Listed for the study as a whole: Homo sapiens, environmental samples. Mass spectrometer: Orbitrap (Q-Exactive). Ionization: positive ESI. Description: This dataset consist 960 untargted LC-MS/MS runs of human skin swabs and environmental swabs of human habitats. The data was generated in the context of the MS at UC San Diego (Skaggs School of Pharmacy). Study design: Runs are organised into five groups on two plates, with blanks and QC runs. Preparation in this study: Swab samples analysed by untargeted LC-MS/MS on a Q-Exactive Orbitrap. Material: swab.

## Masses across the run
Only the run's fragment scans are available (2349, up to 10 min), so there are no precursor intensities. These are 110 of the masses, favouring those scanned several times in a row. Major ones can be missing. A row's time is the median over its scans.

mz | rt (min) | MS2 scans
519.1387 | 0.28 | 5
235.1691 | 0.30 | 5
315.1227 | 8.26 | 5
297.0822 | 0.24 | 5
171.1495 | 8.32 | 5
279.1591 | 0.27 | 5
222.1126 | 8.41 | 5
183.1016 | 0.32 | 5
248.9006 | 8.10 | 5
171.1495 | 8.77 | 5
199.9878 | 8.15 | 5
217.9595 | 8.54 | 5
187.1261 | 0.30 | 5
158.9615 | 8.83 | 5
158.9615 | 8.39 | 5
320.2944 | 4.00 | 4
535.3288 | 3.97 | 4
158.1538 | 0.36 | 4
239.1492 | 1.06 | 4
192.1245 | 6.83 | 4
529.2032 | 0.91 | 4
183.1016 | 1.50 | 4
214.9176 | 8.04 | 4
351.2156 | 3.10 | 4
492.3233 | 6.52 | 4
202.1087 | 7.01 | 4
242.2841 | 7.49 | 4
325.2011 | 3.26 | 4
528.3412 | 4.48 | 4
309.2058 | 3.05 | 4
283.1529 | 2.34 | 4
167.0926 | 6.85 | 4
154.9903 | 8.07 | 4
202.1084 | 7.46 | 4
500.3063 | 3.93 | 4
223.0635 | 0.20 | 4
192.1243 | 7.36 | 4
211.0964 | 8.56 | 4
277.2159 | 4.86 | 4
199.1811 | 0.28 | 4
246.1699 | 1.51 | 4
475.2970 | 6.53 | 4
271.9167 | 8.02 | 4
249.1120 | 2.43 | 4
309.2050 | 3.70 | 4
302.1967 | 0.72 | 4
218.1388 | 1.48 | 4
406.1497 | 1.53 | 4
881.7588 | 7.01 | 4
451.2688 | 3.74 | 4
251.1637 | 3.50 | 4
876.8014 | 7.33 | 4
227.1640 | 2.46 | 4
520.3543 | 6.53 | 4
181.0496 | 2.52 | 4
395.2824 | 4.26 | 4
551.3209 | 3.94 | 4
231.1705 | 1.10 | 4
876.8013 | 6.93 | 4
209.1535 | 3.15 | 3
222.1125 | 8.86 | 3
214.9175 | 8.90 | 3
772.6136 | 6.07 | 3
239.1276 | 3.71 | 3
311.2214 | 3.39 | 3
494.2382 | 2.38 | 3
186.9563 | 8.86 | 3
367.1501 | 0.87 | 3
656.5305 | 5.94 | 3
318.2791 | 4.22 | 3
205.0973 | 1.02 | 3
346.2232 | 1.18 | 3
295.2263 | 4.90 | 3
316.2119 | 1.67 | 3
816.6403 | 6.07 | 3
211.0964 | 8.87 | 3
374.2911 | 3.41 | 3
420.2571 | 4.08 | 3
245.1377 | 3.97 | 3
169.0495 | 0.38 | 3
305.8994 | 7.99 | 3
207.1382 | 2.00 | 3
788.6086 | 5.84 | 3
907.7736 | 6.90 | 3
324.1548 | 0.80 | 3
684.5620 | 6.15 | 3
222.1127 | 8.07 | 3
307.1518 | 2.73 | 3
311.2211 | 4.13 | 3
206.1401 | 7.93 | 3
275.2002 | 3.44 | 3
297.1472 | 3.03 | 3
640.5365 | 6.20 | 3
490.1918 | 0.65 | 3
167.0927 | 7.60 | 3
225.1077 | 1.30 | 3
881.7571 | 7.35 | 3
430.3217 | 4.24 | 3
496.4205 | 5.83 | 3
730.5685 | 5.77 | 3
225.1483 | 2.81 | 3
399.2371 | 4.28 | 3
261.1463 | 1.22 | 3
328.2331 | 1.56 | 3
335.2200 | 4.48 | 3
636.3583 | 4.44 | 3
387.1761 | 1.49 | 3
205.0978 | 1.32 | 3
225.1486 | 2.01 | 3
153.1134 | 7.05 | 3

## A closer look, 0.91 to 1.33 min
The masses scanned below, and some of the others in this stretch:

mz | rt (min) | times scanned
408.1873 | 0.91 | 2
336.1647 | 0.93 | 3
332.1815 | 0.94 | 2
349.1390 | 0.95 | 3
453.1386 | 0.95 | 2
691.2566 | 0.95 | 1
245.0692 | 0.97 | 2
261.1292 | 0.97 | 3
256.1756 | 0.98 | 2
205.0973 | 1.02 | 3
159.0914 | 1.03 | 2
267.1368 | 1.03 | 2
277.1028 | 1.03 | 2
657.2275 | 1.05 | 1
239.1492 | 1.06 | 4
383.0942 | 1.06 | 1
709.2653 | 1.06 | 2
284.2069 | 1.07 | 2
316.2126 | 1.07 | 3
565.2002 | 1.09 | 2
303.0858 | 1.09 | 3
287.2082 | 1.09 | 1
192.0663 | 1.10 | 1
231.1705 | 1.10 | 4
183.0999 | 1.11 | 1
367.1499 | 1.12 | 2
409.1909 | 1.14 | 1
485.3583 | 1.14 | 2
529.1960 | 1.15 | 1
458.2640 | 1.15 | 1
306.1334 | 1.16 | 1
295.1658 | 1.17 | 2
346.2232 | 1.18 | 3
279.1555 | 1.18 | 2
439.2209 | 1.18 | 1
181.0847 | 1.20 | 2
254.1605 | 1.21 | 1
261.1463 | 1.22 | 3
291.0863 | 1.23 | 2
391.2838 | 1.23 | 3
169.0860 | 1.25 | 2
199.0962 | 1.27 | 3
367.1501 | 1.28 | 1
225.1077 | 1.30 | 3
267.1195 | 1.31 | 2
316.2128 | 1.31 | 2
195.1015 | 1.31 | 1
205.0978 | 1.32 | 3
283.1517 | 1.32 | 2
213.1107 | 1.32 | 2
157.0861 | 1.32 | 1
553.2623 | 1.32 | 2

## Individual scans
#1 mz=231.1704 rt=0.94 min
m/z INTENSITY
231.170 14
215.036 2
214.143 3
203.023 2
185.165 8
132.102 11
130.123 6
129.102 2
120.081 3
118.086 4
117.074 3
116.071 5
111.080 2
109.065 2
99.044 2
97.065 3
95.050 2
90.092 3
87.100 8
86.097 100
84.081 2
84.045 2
Ion C11H23N2O3+, likely [M+H]+ of C11H22N2O3; structure open.
Peak assignments:
86.097: C5H12N+ loss of C6H11NO3
116.071: C5H10NO2+ loss of C6H13NO
118.086: C5H12NO2+ loss of C6H11NO
130.123: C7H16NO+ loss of C4H7NO2
132.102: C6H14NO2+ loss of C5H9NO
185.165: C10H21N2O+ loss of CH2O2
231.170: C11H23N2O3+ (precursor)

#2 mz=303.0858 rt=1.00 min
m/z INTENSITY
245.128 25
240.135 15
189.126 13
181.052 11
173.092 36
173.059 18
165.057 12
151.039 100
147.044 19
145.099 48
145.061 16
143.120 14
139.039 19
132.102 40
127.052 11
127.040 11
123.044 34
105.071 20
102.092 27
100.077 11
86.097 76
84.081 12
By mass alone: 173.092 C7H13N2O3+, 145.061 C5H9N2O3+, 139.039 C7H7O3+, 132.102 C6H14NO2+, 127.040 C6H7O3+, 123.044 C7H7O2+, 102.092 C5H12NO+, 86.097 C5H12N+, 84.081 C5H10N+. Possible markers: 86.097 (leucine or isoleucine immonium). No formula scored well. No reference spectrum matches.

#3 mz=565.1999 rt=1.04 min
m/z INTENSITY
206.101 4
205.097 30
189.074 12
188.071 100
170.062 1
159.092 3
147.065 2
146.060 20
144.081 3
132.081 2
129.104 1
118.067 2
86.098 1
Ranked ion formulas (unconfirmed): C30H33N2O7S+ 0.11. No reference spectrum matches.

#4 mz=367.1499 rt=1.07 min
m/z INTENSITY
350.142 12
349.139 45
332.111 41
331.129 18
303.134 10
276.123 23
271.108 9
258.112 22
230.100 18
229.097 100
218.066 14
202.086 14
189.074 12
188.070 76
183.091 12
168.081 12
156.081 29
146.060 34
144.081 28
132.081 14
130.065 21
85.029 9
Formula C17H22N2O7, ion [M+H]+. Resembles 1-beta-D-Glucopyranosyl-L-tryptophan (NC(Cc1cn(C2OC(CO)C(O)C(O)C2O)c2ccccc12)C(=O)O) but not peak for peak; possibly an isomer.
Peak assignments:
85.029: C4H5O2+
130.065: C9H8N+
132.081: C9H10N+
144.081: C10H10N+
146.060: C9H8NO+
156.081: C11H10N+
168.081: C12H10N+ loss of C5H13NO7
183.091: C12H11N2+ loss of C5H12O7
188.070: C11H10NO2+ loss of C6H13NO5
202.086: C12H12NO2+ loss of C5H11NO5
218.066: C8H12NO6+ loss of C9H11NO
229.097: C13H13N2O2+ loss of C4H10O5
258.112: C15H16NO3+ loss of C2H7NO4
276.123: C15H18NO4+ loss of C2H5NO3
303.134: C16H19N2O4+ loss of CH2O2 + H2O

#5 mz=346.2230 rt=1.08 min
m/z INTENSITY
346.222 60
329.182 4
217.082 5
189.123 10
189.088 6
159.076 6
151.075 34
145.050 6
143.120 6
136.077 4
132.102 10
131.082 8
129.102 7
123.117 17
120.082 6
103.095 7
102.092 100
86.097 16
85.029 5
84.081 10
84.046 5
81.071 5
Ion C17H32NO6+, likely [M+H]+ of C17H31NO6; structure open. This scan alone may not settle the call.
Peak assignments:
81.071: C6H9+
84.081: C5H10N+
85.029: C4H5O2+
86.097: C5H12N+
102.092: C5H12NO+
123.117: C9H15+
132.102: C6H14NO2+
145.050: C6H9O4+
151.075: C9H11O2+
346.222: C17H32NO6+ (precursor)
Possible structures for C17H31NO6 [M+H]+ (probability):
CC1(C)CC(OC(=O)CCC(=O)OCCO)CC(C)(C)N1CCO (in silico) (13%)
CC1(C)CC(OCCOC(=O)CCC(=O)O)CC(C)(C)N1CCO (in silico) (4%)
none of these (83%)

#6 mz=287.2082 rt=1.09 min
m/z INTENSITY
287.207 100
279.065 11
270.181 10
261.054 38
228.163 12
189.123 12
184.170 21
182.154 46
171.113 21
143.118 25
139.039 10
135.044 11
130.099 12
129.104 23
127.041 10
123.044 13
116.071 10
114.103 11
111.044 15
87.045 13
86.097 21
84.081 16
Losses from the precursor: NH3 to 270.181. By mass alone: 116.071 C5H10NO2+, 87.045 C4H7O2+, 86.097 C5H12N+, 84.081 C5H10N+. Possible markers: 86.097 (leucine or isoleucine immonium), 84.081 (lysine or pipecolate immonium). No formula scored well. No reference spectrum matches.

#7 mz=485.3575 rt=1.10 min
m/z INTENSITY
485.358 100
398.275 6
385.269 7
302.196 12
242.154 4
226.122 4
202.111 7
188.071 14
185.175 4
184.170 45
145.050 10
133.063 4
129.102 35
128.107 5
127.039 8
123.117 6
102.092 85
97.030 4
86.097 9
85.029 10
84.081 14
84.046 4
Tentatively CC1(C)CC(OC(=O)CCC(=O)OC2CC(C)(C)N(CCO)C(C)(C)C2)CC(C)(C)N1CCO or a related isomer (C26H48N2O6, [M+H]+).
Peak assignments:
84.081: C5H10N+
85.029: C4H5O2+
86.097: C5H12N+
102.092: C5H12NO+
123.117: C9H15+
127.039: C6H7O3+
128.107: C7H14NO+
129.102: C6H13N2O+
145.050: C6H9O4+
184.170: C11H22NO+
188.071: C11H10NO2+
226.122: C15H16NO+
242.154: C16H20NO+
302.196: C15H28NO5+ loss of C11H21NO
385.269: C20H37N2O5+ loss of C6H12O
485.358: C26H49N2O6+ (precursor)
Possible structures for C26H48N2O6 [M+H]+ (probability):
CC1(C)CC(OC(=O)CCC(=O)OC2CC(C)(C)N(CCO)C(C)(C)C2)CC(C)(C)N1CCO (26%)
CCON1C(C)(C)CC(OC(=O)CCC(=O)OC2CC(C)(C)N(OCC)C(C)(C)C2)CC1(C)C (3%)
none of these (71%)

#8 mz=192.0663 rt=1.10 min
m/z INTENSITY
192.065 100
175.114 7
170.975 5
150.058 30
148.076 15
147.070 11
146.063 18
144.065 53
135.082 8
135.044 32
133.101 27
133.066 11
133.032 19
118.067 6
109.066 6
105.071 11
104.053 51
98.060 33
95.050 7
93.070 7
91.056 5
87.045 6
Best ion formula, uncertain: C10H10NO3+. May be an in-source fragment.

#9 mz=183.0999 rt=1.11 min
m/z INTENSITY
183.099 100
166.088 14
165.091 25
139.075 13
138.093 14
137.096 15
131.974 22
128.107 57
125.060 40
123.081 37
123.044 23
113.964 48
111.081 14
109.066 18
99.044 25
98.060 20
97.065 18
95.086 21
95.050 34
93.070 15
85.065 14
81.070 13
Losses from the precursor: H2O to 165.091. By mass alone: 137.096 C9H13O+, 125.060 C7H9O2+, 123.081 C8H11O+, 123.044 C7H7O2+, 111.081 C7H11O+, 85.065 C5H9O+. No formula scored well. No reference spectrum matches.

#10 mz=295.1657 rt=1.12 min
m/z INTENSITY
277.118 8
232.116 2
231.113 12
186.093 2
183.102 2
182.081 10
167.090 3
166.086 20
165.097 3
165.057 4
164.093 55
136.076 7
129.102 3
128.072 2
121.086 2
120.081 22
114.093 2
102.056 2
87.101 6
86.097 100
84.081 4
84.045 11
Ion C15H23N2O4+, likely [M+H]+ of C15H22N2O4; structure open. Class: Carboxylic acids and derivatives.
Peak assignments:
84.045: C4H6NO+
84.081: C5H10N+
86.097: C5H12N+
120.081: C8H10N+ loss of C7H13NO4
136.076: C8H10NO+ loss of C7H13NO3
166.086: C9H12NO2+ loss of C6H11NO2
182.081: C9H12NO3+ loss of C6H11NO
231.113: C13H15N2O2+
Possible structures for C15H22N2O4 [M+H]+ (probability):
Ile-Tyr, CCC(C)C(N)C(=O)NC(Cc1ccc(O)cc1)C(=O)O (27%)
H-Leu-Tyr-OH, CC(C)CC(N)C(=O)NC(Cc1ccc(O)cc1)C(=O)O (11%)
none of these (62%)

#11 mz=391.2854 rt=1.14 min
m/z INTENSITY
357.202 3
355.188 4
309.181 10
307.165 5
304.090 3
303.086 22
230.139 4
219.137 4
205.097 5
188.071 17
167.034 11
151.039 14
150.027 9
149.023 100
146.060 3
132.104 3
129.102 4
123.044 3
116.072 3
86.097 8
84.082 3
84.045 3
The ion is C24H39O4+. Class: Benzene and substituted derivatives.
Peak assignments:
149.023: C8H5O3+
151.039: C8H7O3+
167.034: C8H7O4+
219.137: C14H19O2+ loss of C10H20O2

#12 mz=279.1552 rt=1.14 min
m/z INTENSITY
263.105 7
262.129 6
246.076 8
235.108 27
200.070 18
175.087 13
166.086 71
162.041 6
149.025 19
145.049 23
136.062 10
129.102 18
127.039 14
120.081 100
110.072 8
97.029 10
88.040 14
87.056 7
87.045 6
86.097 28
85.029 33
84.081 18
Best ion formula, uncertain: C11H23N2O6+. Another ion of the same compound would help confirm this.
Peak assignments:
84.081: C5H10N+ loss of C6H13NO6
85.029: C4H5O2+ loss of C7H18N2O4
86.097: C5H12N+ loss of C6H11NO6
87.045: C4H7O2+ loss of C7H16N2O4
87.056: C3H7N2O+ loss of C8H16O5
88.040: C3H6NO2+ loss of C8H17NO4
97.029: C5H5O2+
120.081: C8H10N+
127.039: C6H7O3+
129.102: C6H13N2O+ loss of C5H10O5
145.049: C6H9O4+ loss of C5H14N2O2
166.086: C9H12NO2+
175.087: C10H11N2O+
262.129: C11H20NO6+ loss of NH3

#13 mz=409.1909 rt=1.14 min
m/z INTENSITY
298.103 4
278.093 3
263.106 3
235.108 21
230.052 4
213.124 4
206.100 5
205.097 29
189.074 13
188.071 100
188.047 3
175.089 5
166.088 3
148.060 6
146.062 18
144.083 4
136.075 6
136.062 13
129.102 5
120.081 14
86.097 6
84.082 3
By mass alone: 120.081 C8H10N+, 86.097 C5H12N+. Ranked ion formulas (unconfirmed): C19H29N4O4S+ 0.08. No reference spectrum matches.

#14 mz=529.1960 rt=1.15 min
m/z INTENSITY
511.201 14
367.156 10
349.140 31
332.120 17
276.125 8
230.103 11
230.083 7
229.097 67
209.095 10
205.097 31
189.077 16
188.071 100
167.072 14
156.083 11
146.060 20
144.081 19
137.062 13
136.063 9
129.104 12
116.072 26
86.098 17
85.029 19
By mass alone: 144.081 C10H10N+, 85.029 C4H5O2+. No formula scored well. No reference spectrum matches.

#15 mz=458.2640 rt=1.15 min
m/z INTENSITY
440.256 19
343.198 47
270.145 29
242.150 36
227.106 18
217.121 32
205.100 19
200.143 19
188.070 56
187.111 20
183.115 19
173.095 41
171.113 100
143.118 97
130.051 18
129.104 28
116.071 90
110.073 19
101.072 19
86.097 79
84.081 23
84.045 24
Ion C20H36N5O7+, likely [M+H]+ of C20H35N5O7; structure open.
Peak assignments:
84.045: C4H6NO+
84.081: C5H10N+
86.097: C5H12N+
116.071: C5H10NO2+
143.118: C7H15N2O+
171.113: C8H15N2O2+
173.095: C10H11N3+•
187.111: C11H13N3+•
188.070: C11H10NO2+
200.143: C14H18N+
217.121: C12H15N3O+•
242.150: C11H20N3O3+
270.145: C12H20N3O4+ loss of C8H16N2O3
343.198: C15H27N4O5+ loss of C5H9NO2

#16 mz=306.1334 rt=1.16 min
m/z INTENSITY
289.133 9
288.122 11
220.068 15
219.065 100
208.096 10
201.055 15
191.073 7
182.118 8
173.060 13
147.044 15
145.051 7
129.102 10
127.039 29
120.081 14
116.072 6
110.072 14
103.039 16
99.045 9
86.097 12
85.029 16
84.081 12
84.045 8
Best ion formula, uncertain: C16H20NO5+.
Peak assignments:
84.045: C4H6NO+
84.081: C5H10N+
85.029: C4H5O2+
86.097: C5H12N+
99.045: C5H7O2+
103.039: C4H7O3+
120.081: C8H10N+ loss of C8H10O5
127.039: C6H7O3+ loss of C10H13NO2
147.044: C9H7O2+ loss of C7H13NO3
173.060: C11H9O2+ loss of C5H11NO3
182.118: C10H16NO2+ loss of C6H4O3
201.055: C12H9O3+ loss of C4H11NO2
208.096: C11H14NO3+ loss of C5H6O2
219.065: C12H11O4+ loss of C4H9NO
288.122: C16H18NO4+ loss of H2O

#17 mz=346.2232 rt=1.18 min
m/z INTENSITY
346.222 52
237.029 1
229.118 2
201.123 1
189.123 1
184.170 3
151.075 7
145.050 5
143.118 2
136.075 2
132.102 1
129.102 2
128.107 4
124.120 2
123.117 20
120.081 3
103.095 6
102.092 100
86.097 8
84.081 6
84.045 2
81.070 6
Ion C17H32NO6+, likely [M+H]+ of C17H31NO6; structure open.
Peak assignments:
81.070: C6H9+
84.081: C5H10N+
86.097: C5H12N+
102.092: C5H12NO+
123.117: C9H15+
128.107: C7H14NO+
145.050: C6H9O4+
151.075: C9H11O2+
346.222: C17H32NO6+ (precursor)
Possible structures for C17H31NO6 [M+H]+ (probability):
CC1(C)CC(OC(=O)CCC(=O)OCCO)CC(C)(C)N1CCO (in silico) (16%)
CC1(C)CC(OCCOC(=O)CCC(=O)O)CC(C)(C)N1CCO (in silico) (5%)
none of these (79%)

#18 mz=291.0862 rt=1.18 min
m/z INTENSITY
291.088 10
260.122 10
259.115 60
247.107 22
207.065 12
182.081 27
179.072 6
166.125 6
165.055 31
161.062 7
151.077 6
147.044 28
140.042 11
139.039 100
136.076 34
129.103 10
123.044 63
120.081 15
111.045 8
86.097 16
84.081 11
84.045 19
By mass alone: 139.039 C7H7O3+, 136.076 C8H10NO+, 129.103 C6H13N2O+, 123.044 C7H7O2+, 120.081 C8H10N+, 111.045 C6H7O2+, 86.097 C5H12N+, 84.081 C5H10N+, 84.045 C4H6NO+. Possible markers: 136.076 (tyrosine immonium), 86.097 (leucine or isoleucine immonium), 84.045 (glutamate or glutamine fragment). No formula scored well. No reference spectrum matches.

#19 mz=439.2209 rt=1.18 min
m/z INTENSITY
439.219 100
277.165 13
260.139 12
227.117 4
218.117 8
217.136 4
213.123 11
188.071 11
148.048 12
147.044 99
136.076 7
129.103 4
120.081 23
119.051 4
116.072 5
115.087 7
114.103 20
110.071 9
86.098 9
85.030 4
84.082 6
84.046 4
Ion C20H31N4O7+, likely [M+H]+ of C20H30N4O7; structure open.
Peak assignments:
110.071: C5H8N3+
114.103: C5H12N3+
115.087: C5H11N2O+
120.081: C8H10N+
136.076: C8H10NO+
147.044: C9H7O2+
188.071: C11H10NO2+
213.123: C10H17N2O3+
218.117: C13H16NO2+
227.117: C14H15N2O+
260.139: C14H18N3O2+ loss of C6H13NO5
277.165: C14H21N4O2+ loss of C6H10O5
439.219: C20H31N4O7+ (precursor)
Possible structures for C20H30N4O7 [M+H]+ (probability):
N=C(N)NCCCCNC(=O)C=Cc1ccc(OC2OC(CO)C(O)C(O)C2O)cc1 (in silico) (21%)
none of these (79%)

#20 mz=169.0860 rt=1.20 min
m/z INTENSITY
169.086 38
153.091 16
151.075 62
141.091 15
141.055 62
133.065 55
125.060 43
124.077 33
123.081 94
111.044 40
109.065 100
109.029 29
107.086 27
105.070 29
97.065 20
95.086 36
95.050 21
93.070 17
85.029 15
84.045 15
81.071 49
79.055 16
The ion is C9H13O3+.
Peak assignments:
79.055: C6H7+ loss of C3H6O3
81.071: C6H9+ loss of C3H4O3
85.029: C4H5O2+ loss of C5H8O
93.070: C7H9+ loss of C2H4O3
95.050: C6H7O+ loss of C3H6O2
95.086: C7H11+ loss of C2H2O3
97.065: C6H9O+ loss of C3H4O2
105.070: C8H9+ loss of CH2O2 + H2O
107.086: C8H11+ loss of CH2O3
109.029: C6H5O2+ loss of C3H8O
109.065: C7H9O+ loss of C2H4O2
111.044: C6H7O2+ loss of C3H6O
123.081: C8H11O+ loss of CH2O2
125.060: C7H9O2+ loss of C2H4O
133.065: C9H9O+ loss of 2 H2O
141.055: C7H9O3+ loss of C2H4
141.091: C8H13O2+ loss of CO
151.075: C9H11O2+ loss of H2O
169.086: C9H13O3+ (precursor)

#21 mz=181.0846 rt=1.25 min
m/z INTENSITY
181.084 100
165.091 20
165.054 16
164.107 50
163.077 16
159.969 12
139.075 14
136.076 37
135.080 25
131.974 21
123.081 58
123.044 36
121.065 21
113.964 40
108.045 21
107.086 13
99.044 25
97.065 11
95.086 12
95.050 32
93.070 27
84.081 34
Losses from the precursor: C2H2O to 139.075. By mass alone: 135.080 C9H11O+, 123.081 C8H11O+, 123.044 C7H7O2+, 121.065 C8H9O+, 108.045 C6H6NO+, 107.086 C8H11+, 99.044 C5H7O2+, 97.065 C6H9O+, 95.086 C7H11+, 95.050 C6H7O+, 93.070 C7H9+. No formula scored well. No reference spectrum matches.

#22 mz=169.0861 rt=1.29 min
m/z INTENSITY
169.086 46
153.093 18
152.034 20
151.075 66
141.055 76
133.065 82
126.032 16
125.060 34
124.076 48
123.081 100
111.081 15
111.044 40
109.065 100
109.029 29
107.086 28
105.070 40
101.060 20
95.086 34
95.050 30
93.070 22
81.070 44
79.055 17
The ion is C9H13O3+.
Peak assignments:
79.055: C6H7+ loss of C3H6O3
81.070: C6H9+ loss of C3H4O3
93.070: C7H9+ loss of C2H4O3
95.050: C6H7O+ loss of C3H6O2
95.086: C7H11+ loss of C2H2O3
101.060: C5H9O2+ loss of C4H4O
105.070: C8H9+ loss of CH2O2 + H2O
107.086: C8H11+ loss of CH2O3
109.029: C6H5O2+ loss of C3H8O
109.065: C7H9O+ loss of C2H4O2
111.044: C6H7O2+ loss of C3H6O
111.081: C7H11O+ loss of C2H2O2
123.081: C8H11O+ loss of CH2O2
125.060: C7H9O2+ loss of C2H4O
126.032: C6H6O3+•
133.065: C9H9O+ loss of 2 H2O
141.055: C7H9O3+ loss of C2H4
151.075: C9H11O2+ loss of H2O
169.086: C9H13O3+ (precursor)

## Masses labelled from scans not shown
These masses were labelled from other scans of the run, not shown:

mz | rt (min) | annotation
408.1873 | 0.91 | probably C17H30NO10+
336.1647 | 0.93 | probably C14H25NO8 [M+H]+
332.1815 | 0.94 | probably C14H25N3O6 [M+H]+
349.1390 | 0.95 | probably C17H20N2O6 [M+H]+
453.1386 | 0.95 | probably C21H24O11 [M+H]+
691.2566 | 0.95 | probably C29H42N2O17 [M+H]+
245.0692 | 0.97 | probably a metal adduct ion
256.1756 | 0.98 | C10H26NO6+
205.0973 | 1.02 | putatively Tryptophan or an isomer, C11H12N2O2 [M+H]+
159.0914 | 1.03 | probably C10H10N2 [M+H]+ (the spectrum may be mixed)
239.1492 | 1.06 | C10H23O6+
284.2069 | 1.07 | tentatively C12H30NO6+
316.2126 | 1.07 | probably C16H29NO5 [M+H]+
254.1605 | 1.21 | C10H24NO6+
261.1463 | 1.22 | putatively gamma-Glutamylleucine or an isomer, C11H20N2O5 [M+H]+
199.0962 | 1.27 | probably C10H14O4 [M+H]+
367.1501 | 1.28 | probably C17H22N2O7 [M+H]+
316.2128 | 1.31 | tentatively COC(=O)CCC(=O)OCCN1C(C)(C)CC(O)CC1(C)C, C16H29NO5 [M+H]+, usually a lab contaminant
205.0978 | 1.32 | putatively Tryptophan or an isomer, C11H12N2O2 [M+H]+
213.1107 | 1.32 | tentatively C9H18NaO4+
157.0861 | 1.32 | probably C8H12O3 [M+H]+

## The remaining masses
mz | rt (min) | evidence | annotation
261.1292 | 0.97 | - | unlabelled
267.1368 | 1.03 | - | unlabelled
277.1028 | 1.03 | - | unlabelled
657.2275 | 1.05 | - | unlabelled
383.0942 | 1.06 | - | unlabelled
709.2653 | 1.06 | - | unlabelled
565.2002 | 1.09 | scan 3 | unlabelled
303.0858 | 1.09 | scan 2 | unlabelled
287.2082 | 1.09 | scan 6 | unlabelled
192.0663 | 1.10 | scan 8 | tentatively C10H10NO3+
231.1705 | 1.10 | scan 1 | probably C11H22N2O3 [M+H]+
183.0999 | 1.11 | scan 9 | unlabelled
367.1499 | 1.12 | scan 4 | tentatively 1-beta-D-Glucopyranosyl-L-tryptophan or an isomer, C17H22N2O7 [M+H]+
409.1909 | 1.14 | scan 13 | unlabelled
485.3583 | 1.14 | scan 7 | tentatively CC1(C)CC(OC(=O)CCC(=O)OC2CC(C)(C)N(CCO)C(C)(C)C2)CC(C)(C)N1CCO or an isomer, C26H48N2O6 [M+H]+, usually a lab contaminant
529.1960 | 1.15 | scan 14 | unlabelled
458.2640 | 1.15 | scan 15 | probably C20H35N5O7 [M+H]+
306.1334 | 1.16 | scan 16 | tentatively C16H20NO5+
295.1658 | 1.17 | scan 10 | probably C15H22N2O4 [M+H]+
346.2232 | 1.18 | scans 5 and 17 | probably C17H31NO6 [M+H]+
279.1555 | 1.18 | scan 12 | tentatively C11H23N2O6+
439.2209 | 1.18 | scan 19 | probably C20H30N4O7 [M+H]+
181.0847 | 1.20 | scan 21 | unlabelled
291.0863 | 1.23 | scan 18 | unlabelled
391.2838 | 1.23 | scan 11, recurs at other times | C24H39O4+ (perhaps background, or a peak's tail)
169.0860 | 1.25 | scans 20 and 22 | C9H13O3+
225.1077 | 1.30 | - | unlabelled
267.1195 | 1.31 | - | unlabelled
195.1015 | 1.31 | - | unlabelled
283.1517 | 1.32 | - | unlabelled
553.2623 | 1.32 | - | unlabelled